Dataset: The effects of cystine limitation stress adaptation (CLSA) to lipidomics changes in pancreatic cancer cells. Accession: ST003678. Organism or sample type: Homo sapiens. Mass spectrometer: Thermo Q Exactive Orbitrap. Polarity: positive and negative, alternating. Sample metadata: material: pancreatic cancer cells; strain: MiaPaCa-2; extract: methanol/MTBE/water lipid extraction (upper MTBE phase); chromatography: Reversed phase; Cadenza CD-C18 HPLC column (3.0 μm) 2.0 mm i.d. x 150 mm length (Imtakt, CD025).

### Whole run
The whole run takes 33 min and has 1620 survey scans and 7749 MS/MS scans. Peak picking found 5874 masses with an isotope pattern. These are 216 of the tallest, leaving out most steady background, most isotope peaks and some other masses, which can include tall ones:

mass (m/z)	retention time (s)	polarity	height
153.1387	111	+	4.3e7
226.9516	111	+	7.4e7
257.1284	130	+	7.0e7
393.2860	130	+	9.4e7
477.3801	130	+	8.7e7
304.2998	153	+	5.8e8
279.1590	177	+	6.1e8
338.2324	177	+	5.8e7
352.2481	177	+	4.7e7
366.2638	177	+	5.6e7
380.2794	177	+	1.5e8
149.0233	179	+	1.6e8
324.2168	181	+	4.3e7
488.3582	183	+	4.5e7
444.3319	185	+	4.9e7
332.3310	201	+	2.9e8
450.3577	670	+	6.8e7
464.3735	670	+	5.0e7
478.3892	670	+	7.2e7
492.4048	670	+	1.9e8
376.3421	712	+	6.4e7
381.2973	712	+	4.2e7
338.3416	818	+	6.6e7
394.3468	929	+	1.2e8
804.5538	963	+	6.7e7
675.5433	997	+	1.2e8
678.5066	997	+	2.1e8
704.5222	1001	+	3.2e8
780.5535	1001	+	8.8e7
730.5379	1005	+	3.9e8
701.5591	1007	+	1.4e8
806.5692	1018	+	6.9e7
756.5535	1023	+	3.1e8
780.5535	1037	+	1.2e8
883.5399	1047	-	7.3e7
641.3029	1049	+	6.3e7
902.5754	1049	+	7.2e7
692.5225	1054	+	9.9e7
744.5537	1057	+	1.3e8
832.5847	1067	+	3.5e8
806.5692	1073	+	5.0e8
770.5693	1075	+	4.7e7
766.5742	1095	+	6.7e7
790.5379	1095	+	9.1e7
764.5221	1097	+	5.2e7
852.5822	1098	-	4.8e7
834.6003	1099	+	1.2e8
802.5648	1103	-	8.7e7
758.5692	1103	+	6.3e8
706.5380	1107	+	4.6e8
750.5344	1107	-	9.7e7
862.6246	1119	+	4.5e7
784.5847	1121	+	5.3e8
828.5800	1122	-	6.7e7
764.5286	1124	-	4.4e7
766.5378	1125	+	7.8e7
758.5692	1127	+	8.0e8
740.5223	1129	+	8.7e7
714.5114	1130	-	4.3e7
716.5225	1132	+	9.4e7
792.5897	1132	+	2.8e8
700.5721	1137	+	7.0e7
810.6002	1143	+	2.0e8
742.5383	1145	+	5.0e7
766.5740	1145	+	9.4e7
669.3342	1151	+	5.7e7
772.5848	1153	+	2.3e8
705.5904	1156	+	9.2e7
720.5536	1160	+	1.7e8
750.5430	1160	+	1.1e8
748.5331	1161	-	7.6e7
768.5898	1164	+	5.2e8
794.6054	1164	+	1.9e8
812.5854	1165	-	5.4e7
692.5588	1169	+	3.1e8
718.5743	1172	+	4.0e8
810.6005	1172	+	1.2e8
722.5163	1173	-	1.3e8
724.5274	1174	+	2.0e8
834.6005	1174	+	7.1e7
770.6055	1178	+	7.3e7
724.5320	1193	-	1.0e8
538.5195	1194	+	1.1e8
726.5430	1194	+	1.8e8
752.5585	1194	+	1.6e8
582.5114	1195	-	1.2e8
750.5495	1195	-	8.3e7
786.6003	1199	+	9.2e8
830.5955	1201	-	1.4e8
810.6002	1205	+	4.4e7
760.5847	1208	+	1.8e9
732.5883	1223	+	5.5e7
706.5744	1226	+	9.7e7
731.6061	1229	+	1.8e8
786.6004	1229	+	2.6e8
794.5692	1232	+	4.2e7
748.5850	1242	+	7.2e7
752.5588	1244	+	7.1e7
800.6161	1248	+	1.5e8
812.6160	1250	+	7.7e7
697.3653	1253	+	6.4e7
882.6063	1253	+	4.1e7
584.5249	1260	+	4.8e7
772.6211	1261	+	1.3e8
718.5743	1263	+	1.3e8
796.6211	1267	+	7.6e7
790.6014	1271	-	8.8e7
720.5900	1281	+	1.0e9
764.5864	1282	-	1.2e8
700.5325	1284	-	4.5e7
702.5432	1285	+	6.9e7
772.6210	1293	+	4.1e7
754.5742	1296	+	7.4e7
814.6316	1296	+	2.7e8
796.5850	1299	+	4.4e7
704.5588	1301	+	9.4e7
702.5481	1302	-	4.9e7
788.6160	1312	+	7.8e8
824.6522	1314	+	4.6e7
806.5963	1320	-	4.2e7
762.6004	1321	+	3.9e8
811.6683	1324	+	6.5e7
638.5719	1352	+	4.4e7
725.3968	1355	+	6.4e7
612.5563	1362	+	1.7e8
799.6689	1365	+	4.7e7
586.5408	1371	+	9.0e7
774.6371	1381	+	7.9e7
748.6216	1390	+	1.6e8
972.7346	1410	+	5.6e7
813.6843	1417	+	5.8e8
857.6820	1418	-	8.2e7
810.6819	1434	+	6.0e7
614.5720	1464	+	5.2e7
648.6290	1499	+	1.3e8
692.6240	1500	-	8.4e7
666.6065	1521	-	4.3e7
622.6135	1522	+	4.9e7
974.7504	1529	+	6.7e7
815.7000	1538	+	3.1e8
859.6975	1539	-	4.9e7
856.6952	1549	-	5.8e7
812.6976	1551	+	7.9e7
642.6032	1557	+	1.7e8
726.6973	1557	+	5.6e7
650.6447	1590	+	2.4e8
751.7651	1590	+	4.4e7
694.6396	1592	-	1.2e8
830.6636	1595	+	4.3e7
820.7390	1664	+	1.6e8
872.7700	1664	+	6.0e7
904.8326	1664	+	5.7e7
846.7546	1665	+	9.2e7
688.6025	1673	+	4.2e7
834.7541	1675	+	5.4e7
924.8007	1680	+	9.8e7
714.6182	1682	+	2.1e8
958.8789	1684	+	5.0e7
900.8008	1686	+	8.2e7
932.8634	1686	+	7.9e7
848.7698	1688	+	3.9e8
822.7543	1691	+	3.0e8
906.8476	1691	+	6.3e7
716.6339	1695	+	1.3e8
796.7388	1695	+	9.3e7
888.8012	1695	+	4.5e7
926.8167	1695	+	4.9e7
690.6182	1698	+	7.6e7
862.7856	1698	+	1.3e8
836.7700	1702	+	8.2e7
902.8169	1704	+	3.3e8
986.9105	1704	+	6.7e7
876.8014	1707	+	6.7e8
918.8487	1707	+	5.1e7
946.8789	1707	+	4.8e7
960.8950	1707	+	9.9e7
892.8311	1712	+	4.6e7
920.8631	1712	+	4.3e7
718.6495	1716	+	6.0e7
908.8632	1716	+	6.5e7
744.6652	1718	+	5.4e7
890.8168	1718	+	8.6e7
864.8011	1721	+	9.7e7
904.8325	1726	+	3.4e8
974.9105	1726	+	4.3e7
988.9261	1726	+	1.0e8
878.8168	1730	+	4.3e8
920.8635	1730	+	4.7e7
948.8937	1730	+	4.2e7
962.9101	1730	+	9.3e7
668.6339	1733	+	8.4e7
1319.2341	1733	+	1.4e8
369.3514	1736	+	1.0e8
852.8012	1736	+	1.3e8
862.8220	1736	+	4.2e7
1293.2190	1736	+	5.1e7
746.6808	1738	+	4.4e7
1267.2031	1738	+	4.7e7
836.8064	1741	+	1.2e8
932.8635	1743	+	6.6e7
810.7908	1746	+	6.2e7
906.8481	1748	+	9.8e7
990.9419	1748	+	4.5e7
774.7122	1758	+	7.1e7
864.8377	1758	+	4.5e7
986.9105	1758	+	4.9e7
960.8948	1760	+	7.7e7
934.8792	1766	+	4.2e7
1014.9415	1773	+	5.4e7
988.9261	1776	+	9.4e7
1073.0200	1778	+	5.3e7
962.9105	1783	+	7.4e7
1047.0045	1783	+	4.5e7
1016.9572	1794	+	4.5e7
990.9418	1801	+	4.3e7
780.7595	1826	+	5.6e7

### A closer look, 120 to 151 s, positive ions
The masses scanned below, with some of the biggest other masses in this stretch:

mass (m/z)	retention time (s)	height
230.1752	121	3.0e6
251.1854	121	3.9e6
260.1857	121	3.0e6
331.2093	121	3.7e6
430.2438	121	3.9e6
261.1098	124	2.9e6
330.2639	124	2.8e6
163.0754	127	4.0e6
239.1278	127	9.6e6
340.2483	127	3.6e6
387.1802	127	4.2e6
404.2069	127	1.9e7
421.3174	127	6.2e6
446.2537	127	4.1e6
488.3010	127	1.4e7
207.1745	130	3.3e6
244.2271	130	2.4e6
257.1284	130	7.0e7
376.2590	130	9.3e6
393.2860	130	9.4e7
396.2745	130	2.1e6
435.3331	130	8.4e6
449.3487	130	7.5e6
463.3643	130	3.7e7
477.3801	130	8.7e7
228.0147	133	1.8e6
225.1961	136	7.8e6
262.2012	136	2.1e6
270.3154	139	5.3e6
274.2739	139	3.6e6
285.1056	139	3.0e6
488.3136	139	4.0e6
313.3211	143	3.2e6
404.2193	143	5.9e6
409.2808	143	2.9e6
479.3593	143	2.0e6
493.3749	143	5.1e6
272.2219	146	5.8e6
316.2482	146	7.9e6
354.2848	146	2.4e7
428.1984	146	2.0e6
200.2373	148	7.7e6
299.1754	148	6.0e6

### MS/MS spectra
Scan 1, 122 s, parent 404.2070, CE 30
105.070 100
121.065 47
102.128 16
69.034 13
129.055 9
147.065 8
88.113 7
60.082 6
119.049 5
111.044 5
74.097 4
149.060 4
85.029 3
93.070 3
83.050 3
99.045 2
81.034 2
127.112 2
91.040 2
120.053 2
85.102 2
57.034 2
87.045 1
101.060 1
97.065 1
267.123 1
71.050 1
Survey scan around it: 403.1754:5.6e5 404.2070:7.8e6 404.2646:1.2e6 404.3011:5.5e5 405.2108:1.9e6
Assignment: Ion formula C22H30NO6+; adduct and structure open. Estimated probability 1.00.
Peaks: 69.034: C4H5O+; 105.070: C8H9+; 111.044: C6H7O2+; 119.049: C8H7O+; 121.065: C8H9O+; 129.055: C6H9O3+; 147.065: C6H11O4+

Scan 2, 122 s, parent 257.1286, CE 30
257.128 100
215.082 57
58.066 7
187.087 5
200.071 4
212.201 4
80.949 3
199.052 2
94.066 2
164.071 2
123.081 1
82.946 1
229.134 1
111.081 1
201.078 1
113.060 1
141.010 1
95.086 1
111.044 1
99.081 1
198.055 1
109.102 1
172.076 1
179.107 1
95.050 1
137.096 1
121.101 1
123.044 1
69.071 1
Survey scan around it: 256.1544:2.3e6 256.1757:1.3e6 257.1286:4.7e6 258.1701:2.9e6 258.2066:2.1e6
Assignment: Ion formula C15H17N2O2+; adduct and structure open. Estimated probability 0.98.
Peaks: 58.066: C3H8N+; 187.087: C11H11N2O+ (C4H6O lost); 200.071: C12H10NO2+ (C3H7N lost); 215.082: C12H11N2O2+ (C3H6 lost); 257.128: precursor

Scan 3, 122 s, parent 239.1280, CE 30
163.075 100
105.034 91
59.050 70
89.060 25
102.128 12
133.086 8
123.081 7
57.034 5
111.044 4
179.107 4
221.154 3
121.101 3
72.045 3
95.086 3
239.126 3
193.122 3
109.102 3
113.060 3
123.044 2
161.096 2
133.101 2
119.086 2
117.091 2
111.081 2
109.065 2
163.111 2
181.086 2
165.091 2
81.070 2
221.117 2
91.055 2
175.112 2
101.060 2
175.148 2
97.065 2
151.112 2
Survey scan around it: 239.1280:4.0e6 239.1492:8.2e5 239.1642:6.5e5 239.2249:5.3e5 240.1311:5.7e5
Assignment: Likely formula C13H18O4 ([M+H]+, ion C13H19O4+). Estimated probability 0.97. Likely class: Benzene and substituted derivatives.
Peaks: 57.034: C3H5O+; 59.050: C3H7O+; 89.060: C4H9O2+; 105.034: C7H5O+; 111.044: C6H7O2+; 123.081: C8H11O+; 133.086: C6H13O3+; 163.075: C10H11O2+ (C3H8O2 lost); 239.126: precursor
Possible structures for C13H18O4 [M+H]+ (probability): 1-(2-hydroxypropoxy)propan-2-yl benzoate, CC(O)COCC(C)OC(=O)c1ccccc1, p=0.10; other, p=0.90

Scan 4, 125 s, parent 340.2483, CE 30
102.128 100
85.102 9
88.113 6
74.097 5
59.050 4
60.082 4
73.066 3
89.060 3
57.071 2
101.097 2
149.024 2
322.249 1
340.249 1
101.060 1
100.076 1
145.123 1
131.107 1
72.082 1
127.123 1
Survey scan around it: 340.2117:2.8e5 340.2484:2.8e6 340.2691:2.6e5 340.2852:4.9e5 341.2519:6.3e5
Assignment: Ion formula C19H34NO4+; adduct and structure open. Estimated probability 0.93.
Peaks: 59.050: C3H7O+; 85.102: C6H13+; 340.249: precursor

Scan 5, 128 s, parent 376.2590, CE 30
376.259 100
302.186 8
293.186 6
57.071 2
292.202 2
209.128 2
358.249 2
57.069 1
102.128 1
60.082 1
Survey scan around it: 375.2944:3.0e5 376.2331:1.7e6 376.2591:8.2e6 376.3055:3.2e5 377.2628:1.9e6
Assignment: Ion formula C21H34N3O3+; adduct and structure open. Estimated probability 0.93.
Peaks: 57.069: C4H9+; 57.071: C4H9+; 60.082: C3H10N+; 102.128: C6H16N+; 209.128: C11H17N2O2+; 292.202: C16H26N3O2+ (C5H8O lost); 293.186: C16H25N2O3+ (C5H9N lost); 302.186: C17H24N3O2+ (C4H10O lost); 358.249: C21H32N3O2+ (H2O lost); 376.259: precursor

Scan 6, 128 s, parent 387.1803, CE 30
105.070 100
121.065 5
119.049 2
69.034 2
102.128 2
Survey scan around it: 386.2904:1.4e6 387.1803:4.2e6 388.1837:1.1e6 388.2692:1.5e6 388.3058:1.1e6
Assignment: Ion formula C22H27O6+; adduct and structure open. Estimated probability 1.00.
Peaks: 105.070: C8H9+; 121.065: C8H9O+

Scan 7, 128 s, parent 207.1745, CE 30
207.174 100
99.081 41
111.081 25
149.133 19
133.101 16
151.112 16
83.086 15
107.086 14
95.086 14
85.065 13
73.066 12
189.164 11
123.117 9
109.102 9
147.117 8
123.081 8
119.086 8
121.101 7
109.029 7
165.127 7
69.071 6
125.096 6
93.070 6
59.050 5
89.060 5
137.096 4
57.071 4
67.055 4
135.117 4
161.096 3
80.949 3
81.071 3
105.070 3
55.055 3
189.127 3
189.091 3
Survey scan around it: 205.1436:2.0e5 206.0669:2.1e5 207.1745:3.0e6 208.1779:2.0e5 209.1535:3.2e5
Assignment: Likely formula C14H22O ([M+H]+, ion C14H23O+). Estimated probability 0.73.
Peaks: 55.055: C4H7+; 57.071: C4H9+; 59.050: C3H7O+; 67.055: C5H7+; 69.071: C5H9+; 73.066: C4H9O+; 81.071: C6H9+; 83.086: C6H11+; 85.065: C5H9O+; 93.070: C7H9+; 95.086: C7H11+; 99.081: C6H11O+; 105.070: C8H9+; 107.086: C8H11+; 109.102: C8H13+ (C6H10O lost); 111.081: C7H11O+ (C7H12 lost); 119.086: C9H11+ (C5H12O lost); 121.101: C9H13+ (C5H10O lost); 123.081: C8H11O+ (C6H12 lost); 123.117: C9H15+ (C5H8O lost); 125.096: C8H13O+ (C6H10 lost); 133.101: C10H13+ (C4H10O lost); 135.117: C10H15+ (C4H8O lost); 137.096: C9H13O+ (C5H10 lost); 147.117: C11H15+ (C3H8O lost); 149.133: C11H17+ (C3H6O lost); 151.112: C10H15O+ (C4H8 lost); 165.127: C11H17O+ (C3H6 lost); 189.164: C14H21+ (H2O lost); 207.174: precursor

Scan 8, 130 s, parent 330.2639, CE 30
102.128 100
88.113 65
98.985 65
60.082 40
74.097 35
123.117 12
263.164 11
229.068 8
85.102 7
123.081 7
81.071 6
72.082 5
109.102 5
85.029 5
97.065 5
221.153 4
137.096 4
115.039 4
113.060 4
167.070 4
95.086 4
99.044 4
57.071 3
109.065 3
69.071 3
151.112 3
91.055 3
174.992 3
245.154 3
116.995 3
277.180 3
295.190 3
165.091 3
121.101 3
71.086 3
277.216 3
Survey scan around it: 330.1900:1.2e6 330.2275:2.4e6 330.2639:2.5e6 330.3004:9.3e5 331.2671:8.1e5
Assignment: Ion formula C18H36NO4+; adduct and structure open. Estimated probability 0.98.
Peaks: 81.071: C6H9+; 85.029: C4H5O2+; 85.102: C6H13+; 97.065: C6H9O+; 109.102: C8H13+; 113.060: C6H9O2+; 115.039: C5H7O3+; 123.081: C8H11O+; 123.117: C9H15+; 137.096: C9H13O+; 167.070: C9H11O3+

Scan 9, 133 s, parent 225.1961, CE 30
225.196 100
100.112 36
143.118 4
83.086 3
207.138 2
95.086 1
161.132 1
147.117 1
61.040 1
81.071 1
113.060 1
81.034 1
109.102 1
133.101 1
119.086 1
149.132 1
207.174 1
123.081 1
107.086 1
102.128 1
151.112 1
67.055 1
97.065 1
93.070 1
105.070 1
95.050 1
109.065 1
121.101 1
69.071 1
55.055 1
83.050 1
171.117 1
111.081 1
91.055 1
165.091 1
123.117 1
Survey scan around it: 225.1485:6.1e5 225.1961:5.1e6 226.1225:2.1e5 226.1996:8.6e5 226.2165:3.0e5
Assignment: Tentatively Dicyclohexylurea, O=C(NC1CCCCC1)NC1CCCCC1 (C13H24N2O, [M+H]+). Estimated probability 0.69.
Peaks: 83.086: C6H11+; 100.112: C6H14N+; 143.118: C7H15N2O+ (C6H10 lost); 225.196: precursor
Possible structures for C13H24N2O [M+H]+ (probability): Dicyclohexylurea, O=C(NC1CCCCC1)NC1CCCCC1, p=0.69; other, p=0.31

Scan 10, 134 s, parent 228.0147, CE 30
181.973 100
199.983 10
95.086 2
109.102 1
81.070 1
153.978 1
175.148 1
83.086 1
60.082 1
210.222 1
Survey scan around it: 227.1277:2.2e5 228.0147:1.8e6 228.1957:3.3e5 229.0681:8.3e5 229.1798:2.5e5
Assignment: Likely formula C9H9NO2S2 ([M+H]+, ion C9H10NO2S2+). Estimated probability 0.91.
Peaks: 181.973: C7H4NOS2+ (C2H6O lost); 199.983: C7H6NO2S2+ (C2H4 lost)

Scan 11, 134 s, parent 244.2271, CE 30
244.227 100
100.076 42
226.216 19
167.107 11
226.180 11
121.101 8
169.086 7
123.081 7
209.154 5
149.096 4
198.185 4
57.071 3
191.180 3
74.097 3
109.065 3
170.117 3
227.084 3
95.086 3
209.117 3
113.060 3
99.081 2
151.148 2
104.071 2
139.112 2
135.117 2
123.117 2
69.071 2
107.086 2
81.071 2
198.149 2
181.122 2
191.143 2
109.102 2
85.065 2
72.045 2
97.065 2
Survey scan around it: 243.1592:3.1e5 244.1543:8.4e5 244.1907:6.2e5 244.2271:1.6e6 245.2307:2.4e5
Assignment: Ion formula C14H30NO2+; adduct and structure open. Estimated probability 0.98.
Peaks: 57.071: C4H9+; 69.071: C5H9+; 72.045: C3H6NO+; 74.097: C4H12N+; 81.071: C6H9+; 85.065: C5H9O+; 95.086: C7H11+; 97.065: C6H9O+; 99.081: C6H11O+; 100.076: C5H10NO+; 104.071: C4H10NO2+; 107.086: C8H11+; 109.065: C7H9O+; 109.102: C8H13+; 113.060: C6H9O2+; 121.101: C9H13+; 123.081: C8H11O+; 123.117: C9H15+; 151.148: C11H19+; 191.180: C14H23+ (2 H2O + NH3 lost); 198.185: C12H24NO+ (C2H6O lost); 226.216: C14H28NO+ (H2O lost); 244.227: precursor
Possible structures for C14H29NO2 [M+H]+ (probability): 12-hydroxy-N,N-dimethyldodecanamide, CN(C)C(=O)CCCCCCCCCCCO, p=0.43; other, p=0.57

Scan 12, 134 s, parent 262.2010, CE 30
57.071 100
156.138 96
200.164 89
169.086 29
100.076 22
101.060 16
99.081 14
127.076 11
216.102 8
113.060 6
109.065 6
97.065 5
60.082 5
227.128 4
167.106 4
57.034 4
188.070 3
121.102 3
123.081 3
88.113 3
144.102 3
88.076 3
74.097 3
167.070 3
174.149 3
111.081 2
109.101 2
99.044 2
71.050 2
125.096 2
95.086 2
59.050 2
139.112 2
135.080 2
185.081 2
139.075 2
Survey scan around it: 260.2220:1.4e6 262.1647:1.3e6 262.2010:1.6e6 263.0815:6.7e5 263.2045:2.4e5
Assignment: Likely formula C13H27NO4 ([M+H]+, ion C13H28NO4+). Estimated probability 0.75.
Peaks: 57.071: C4H9+; 60.082: C3H10N+; 97.065: C6H9O+; 99.081: C6H11O+; 100.076: C5H10NO+; 101.060: C5H9O2+; 109.065: C7H9O+; 113.060: C6H9O2+; 127.076: C7H11O2+; 156.138: C9H18NO+; 200.164: C11H22NO2+ (C2H6O2 lost)
Possible structures for C13H27NO4 [M+H]+ (probability): CCCCN(CCCC)C(=O)OCCOCCO (in silico), p=0.14; other, p=0.86

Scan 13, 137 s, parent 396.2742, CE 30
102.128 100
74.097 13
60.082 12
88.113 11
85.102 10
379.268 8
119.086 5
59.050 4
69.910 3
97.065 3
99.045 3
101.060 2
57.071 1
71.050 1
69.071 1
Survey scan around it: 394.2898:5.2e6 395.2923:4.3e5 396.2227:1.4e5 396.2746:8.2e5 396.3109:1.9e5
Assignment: Tentative composition C22H38NO5+. Estimated probability 0.59.
Peaks: 60.082: C3H10N+; 74.097: C4H12N+; 85.102: C6H13+; 88.113: C5H14N+; 102.128: C6H16N+; 119.086: C9H11+

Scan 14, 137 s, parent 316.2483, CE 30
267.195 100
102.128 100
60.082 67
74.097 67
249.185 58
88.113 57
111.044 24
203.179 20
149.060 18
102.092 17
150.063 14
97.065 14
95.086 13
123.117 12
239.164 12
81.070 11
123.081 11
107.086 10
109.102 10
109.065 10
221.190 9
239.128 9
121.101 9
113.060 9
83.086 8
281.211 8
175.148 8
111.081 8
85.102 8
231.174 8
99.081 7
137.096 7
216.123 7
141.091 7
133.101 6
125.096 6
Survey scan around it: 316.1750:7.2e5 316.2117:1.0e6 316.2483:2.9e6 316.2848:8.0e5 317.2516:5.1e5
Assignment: Ion formula C17H34NO4+; adduct and structure open. Estimated probability 0.99.
Peaks: 81.070: C6H9+; 83.086: C6H11+; 85.102: C6H13+; 95.086: C7H11+; 97.065: C6H9O+; 99.081: C6H11O+; 107.086: C8H11+; 109.065: C7H9O+; 109.102: C8H13+; 111.044: C6H7O2+; 111.081: C7H11O+; 113.060: C6H9O2+; 121.101: C9H13+; 123.081: C8H11O+; 123.117: C9H15+; 125.096: C8H13O+; 133.101: C10H13+; 137.096: C9H13O+; 141.091: C8H13O2+; 149.060: C9H9O2+; 203.179: C15H23+; 216.123: C10H18NO4+; 221.190: C15H25O+; 231.174: C16H23O+; 239.164: C14H23O3+; 249.185: C16H25O2+; 267.195: C16H27O3+; 281.211: C17H29O3+ (H2O + NH3 lost)

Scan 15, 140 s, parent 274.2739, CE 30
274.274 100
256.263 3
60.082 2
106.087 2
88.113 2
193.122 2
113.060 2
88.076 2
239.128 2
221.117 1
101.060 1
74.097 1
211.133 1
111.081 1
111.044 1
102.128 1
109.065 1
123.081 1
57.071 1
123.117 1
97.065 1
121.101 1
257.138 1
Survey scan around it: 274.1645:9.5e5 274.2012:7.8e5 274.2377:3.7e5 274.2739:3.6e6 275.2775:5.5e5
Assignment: Ion formula C16H36NO2+; adduct and structure open. Estimated probability 1.00. Likely class: Fatty Acyls.
Peaks: 57.071: C4H9+; 97.065: C6H9O+; 101.060: C5H9O2+; 111.081: C7H11O+; 121.101: C9H13+; 123.117: C9H15+; 256.263: C16H34NO+ (H2O lost); 274.274: precursor

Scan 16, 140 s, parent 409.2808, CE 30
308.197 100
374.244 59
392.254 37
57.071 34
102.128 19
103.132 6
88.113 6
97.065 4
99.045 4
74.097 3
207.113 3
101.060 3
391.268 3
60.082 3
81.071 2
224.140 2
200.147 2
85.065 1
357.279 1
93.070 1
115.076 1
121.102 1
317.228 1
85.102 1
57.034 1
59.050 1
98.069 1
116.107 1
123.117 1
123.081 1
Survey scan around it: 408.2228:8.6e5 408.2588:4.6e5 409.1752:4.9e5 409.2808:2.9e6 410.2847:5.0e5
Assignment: Tentative composition C21H37N4O4+. Estimated probability 0.57.
Peaks: 57.071: C4H9+; 88.113: C5H14N+; 102.128: C6H16N+; 308.197: C16H26N3O3+; 374.244: C21H32N3O3+ (H2O + NH3 lost); 392.254: C21H34N3O4+ (NH3 lost)

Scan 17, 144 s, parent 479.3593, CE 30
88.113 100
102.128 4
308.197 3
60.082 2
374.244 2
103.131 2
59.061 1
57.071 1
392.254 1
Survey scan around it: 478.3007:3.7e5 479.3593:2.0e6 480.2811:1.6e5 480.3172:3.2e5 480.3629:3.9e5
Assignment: Formula candidates: C26H47N4O4+ 0.64. If right, neutral C26H46N4O4, [M+H]+. Assuming C26H47N4O4+: assigned product ions: 102.128 C6H16N+, 88.113 C5H14N+. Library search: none.

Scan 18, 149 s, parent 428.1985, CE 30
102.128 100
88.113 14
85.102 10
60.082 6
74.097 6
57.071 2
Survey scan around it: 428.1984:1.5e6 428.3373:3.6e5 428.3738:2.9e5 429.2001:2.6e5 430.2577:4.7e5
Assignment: Formula candidates: C24H31NO4P+ 0.78. Assuming C24H31NO4P+: peaks explained: 102.128 C6H16N+, 88.113 C5H14N+, 85.102 C6H13+, 74.097 C4H12N+, 60.082 C3H10N+. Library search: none.

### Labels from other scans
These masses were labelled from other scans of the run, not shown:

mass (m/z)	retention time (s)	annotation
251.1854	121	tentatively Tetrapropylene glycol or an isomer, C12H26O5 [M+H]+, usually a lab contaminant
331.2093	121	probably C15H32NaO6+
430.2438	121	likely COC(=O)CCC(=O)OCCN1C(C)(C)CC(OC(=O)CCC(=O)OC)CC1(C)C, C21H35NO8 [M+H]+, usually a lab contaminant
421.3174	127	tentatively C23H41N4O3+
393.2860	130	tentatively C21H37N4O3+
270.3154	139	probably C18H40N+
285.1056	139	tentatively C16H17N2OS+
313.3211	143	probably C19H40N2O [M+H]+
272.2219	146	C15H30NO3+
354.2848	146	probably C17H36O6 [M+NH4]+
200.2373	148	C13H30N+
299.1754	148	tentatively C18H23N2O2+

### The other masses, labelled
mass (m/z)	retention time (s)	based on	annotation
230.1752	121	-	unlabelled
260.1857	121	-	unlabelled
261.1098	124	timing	probably [M+Na]+ of the molecule that gives 239.1278 (C13H18O4)
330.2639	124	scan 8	C18H36NO4+
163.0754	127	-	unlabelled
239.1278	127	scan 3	probably C13H18O4 [M+H]+
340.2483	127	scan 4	C19H34NO4+
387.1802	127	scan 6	C22H27O6+
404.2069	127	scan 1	C22H30NO6+
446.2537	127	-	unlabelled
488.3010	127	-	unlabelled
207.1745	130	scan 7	probably C14H22O [M+H]+
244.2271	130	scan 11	C14H30NO2+
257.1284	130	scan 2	C15H17N2O2+
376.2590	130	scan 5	C21H34N3O3+
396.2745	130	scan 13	tentatively C22H38NO5+
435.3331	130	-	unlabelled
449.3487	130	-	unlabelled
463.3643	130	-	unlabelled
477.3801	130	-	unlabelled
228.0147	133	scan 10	probably C9H9NO2S2 [M+H]+
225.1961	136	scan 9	tentatively Dicyclohexylurea, C13H24N2O [M+H]+, usually a lab contaminant
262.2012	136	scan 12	probably C13H27NO4 [M+H]+
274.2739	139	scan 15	C16H36NO2+
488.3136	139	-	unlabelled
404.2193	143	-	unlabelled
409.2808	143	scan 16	tentatively C21H37N4O4+
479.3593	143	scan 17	unlabelled
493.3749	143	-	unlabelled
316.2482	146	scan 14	C17H34NO4+
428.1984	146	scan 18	unlabelled

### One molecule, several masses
- At 127 s, 2 masses probably come from one molecule, C13H18O4: 239.1278 [M+H]+ and 261.1098 [M+Na]+.